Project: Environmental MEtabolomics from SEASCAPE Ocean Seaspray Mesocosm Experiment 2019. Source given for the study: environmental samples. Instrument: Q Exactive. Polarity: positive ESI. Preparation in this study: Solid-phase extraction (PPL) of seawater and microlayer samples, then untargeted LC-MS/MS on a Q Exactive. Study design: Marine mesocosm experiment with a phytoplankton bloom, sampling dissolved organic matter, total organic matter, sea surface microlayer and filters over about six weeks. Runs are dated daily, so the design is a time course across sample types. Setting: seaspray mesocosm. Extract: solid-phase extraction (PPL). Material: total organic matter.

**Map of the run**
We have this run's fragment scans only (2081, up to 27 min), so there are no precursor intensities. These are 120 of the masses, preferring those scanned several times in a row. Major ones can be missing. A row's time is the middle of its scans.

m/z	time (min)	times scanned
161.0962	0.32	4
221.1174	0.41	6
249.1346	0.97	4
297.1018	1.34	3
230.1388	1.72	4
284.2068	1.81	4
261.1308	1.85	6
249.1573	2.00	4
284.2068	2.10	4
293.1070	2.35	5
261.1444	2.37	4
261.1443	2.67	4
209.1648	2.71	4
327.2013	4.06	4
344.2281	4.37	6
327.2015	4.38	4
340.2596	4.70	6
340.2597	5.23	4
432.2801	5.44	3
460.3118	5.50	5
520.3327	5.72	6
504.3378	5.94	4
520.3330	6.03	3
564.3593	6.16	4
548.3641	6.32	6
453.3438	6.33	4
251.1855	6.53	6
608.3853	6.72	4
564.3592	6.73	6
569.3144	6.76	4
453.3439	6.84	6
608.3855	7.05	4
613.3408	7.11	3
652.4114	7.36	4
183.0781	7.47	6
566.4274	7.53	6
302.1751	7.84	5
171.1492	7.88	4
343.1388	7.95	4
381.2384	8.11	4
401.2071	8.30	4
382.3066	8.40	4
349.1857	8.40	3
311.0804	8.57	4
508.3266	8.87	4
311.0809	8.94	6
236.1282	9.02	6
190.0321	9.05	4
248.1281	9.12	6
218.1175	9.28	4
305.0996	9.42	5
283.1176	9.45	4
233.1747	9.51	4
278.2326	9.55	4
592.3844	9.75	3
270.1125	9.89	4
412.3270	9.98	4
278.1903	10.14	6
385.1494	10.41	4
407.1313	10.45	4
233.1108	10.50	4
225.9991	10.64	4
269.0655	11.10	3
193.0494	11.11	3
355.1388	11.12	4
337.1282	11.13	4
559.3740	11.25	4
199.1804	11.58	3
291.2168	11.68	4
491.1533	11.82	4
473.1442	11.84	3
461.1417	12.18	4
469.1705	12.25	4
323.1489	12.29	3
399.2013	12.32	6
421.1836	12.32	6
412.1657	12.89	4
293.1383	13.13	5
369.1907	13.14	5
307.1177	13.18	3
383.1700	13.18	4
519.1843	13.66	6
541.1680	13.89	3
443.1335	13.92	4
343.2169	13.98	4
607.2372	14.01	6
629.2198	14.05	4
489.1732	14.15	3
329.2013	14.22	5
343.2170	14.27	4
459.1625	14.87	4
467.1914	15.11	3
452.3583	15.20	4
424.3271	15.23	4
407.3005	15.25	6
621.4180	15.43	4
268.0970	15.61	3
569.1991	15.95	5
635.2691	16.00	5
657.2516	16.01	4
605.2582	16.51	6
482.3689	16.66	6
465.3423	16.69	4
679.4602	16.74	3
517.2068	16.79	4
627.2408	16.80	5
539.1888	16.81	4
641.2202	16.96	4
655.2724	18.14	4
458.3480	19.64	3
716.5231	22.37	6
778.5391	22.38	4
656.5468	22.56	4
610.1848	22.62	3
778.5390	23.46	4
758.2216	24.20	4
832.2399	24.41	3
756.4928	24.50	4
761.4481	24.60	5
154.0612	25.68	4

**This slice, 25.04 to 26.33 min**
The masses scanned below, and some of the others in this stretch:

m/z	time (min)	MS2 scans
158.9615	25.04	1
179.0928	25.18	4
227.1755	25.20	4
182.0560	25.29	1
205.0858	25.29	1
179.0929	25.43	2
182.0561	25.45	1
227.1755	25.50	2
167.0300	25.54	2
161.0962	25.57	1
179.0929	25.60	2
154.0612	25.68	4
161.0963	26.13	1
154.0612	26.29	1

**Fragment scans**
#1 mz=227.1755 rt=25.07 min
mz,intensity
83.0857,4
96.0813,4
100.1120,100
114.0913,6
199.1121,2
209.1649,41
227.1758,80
Ion formula C12H23N2O2+; adduct and structure open.
Peak formulas, by exact mass: m/z 227.1758 C12H23N2O2+ precursor | m/z 209.1649 C12H21N2O+ loss of H2O | m/z 114.0913 C6H12NO+ loss of C6H11NO | m/z 100.1120 C6H14N+ loss of C6H9NO2 | m/z 83.0857 C6H11+ loss of C6H12N2O2

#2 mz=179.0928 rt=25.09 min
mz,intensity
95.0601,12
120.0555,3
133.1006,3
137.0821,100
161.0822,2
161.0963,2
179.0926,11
Ion formula C8H11N4O+; adduct and structure open.
Peak formulas, by exact mass: m/z 179.0926 C8H11N4O+ precursor | m/z 137.0821 C6H9N4+ loss of C2H2O | m/z 95.0601 C5H7N2+ loss of C3H4N2O

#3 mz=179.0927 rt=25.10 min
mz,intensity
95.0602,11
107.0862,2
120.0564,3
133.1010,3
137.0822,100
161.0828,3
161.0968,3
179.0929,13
Likely formula C8H10N4O ([M+H]+, ion C8H11N4O+).
Peak formulas, by exact mass: m/z 179.0929 C8H11N4O+ precursor | m/z 137.0822 C6H9N4+ loss of C2H2O | m/z 95.0602 C5H7N2+ loss of C3H4N2O

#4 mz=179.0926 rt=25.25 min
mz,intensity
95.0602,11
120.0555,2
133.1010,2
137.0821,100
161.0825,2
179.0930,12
Ion formula C8H11N4O+; adduct and structure open.
Peak formulas, by exact mass: m/z 179.0930 C8H11N4O+ precursor | m/z 137.0821 C6H9N4+ loss of C2H2O | m/z 95.0602 C5H7N2+ loss of C3H4N2O

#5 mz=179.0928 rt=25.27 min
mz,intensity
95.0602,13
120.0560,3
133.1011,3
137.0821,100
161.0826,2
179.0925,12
Ion formula C8H11N4O+; adduct and structure open.
Peak formulas, by exact mass: m/z 179.0925 C8H11N4O+ precursor | m/z 137.0821 C6H9N4+ loss of C2H2O | m/z 95.0602 C5H7N2+ loss of C3H4N2O

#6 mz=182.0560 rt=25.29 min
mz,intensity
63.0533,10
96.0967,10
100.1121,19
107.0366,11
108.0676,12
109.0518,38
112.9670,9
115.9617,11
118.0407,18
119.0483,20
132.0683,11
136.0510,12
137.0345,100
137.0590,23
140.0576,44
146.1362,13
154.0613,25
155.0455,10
Likely formula C7H7N3O3 ([M+H]+, ion C7H8N3O3+). Likely class: Benzene and substituted derivatives.
Peak formulas, by exact mass: m/z 155.0455 C6H7N2O3+ loss of HCN | m/z 154.0613 C6H8N3O2+ loss of CO | m/z 140.0576 C6H8N2O2+• | m/z 137.0590 C6H7N3O+• | m/z 137.0345 C6H5N2O2+ loss of CH3NO | m/z 136.0510 C6H6N3O+ loss of CH2O2 | m/z 119.0483 C6H5N3+• | m/z 118.0407 C6H4N3+ loss of CH2O2 + H2O | m/z 109.0518 C6H7NO+• | m/z 108.0676 C6H8N2+• | m/z 107.0366 C6H5NO+•
Possible structures for C7H7N3O3 [M+H]+ (probability): N-(4-nitroanilino)formamide, O=CNNc1ccc([N+](=O)[O-])cc1 (0.07) | N-(2-nitroanilino)formamide, O=CNNc1ccccc1[N+](=O)[O-] (0.05) | other (0.88)

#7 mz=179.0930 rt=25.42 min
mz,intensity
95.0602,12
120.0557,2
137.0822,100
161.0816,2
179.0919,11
Ion formula C8H11N4O+; adduct and structure open.
Peak formulas, by exact mass: m/z 179.0919 C8H11N4O+ precursor | m/z 137.0822 C6H9N4+ loss of C2H2O | m/z 95.0602 C5H7N2+ loss of C3H4N2O

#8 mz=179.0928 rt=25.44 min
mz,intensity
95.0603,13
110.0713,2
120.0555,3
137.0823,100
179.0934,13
Ion formula C8H11N4O+; adduct and structure open.
Peak formulas, by exact mass: m/z 179.0934 C8H11N4O+ precursor | m/z 137.0823 C6H9N4+ loss of C2H2O | m/z 95.0603 C5H7N2+ loss of C3H4N2O

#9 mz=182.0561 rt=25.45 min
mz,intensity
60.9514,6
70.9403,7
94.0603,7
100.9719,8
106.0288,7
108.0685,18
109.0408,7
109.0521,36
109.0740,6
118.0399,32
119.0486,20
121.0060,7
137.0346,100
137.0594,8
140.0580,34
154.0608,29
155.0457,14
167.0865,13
Likely formula C7H7N3O3 ([M+H]+, ion C7H8N3O3+).
Peak formulas, by exact mass: m/z 155.0457 C6H7N2O3+ loss of HCN | m/z 154.0608 C6H8N3O2+ loss of CO | m/z 140.0580 C6H8N2O2+• | m/z 137.0346 C6H5N2O2+ loss of CH3NO | m/z 119.0486 C6H5N3+• | m/z 118.0399 C6H4N3+ loss of CH2O2 + H2O | m/z 109.0521 C6H7NO+• | m/z 108.0685 C6H8N2+• | m/z 106.0288 C6H4NO+ loss of CH4N2O2
Possible structures for C7H7N3O3 [M+H]+ (probability): N-(4-nitroanilino)formamide, O=CNNc1ccc([N+](=O)[O-])cc1 (0.07) | N-(2-nitroanilino)formamide, O=CNNc1ccccc1[N+](=O)[O-] (0.05) | other (0.88)

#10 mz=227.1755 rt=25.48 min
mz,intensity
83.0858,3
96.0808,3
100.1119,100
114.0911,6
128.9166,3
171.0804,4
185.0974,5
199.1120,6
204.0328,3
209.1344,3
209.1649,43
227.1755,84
Ion formula C12H23N2O2+; adduct and structure open.
Peak formulas, by exact mass: m/z 227.1755 C12H23N2O2+ precursor | m/z 209.1649 C12H21N2O+ loss of H2O | m/z 114.0911 C6H12NO+ loss of C6H11NO | m/z 100.1119 C6H14N+ loss of C6H9NO2

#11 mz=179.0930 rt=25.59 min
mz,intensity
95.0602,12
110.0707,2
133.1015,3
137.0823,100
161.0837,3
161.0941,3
Ion formula C8H11N4O+; adduct and structure open.
Peak formulas, by exact mass: m/z 137.0823 C6H9N4+ loss of C2H2O | m/z 95.0602 C5H7N2+ loss of C3H4N2O

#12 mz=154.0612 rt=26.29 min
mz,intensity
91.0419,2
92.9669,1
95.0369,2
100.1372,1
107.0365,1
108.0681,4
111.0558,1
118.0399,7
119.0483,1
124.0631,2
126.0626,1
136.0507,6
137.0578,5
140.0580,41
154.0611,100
Ion formula C6H8N3O2+; adduct and structure open.

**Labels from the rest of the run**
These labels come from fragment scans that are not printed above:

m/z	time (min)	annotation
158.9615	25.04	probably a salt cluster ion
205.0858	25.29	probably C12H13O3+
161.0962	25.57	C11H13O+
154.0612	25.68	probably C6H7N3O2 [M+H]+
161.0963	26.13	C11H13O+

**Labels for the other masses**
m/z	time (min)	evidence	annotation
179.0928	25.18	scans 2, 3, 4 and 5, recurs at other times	probably C8H10N4O [M+H]+ (perhaps background, or a peak's tail)
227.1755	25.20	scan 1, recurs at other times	C12H23N2O2+ (perhaps background, or a peak's tail)
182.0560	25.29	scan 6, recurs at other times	probably C7H7N3O3 [M+H]+ (perhaps background, or a peak's tail)
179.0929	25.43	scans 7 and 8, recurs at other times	C8H11N4O+ (perhaps background, or a peak's tail)
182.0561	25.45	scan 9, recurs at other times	probably C7H7N3O3 [M+H]+ (perhaps background, or a peak's tail)
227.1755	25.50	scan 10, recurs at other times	C12H23N2O2+ (perhaps background, or a peak's tail)
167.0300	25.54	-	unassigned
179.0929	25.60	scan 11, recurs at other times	C8H11N4O+ (perhaps background, or a peak's tail)
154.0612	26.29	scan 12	probably C6H8N3O2+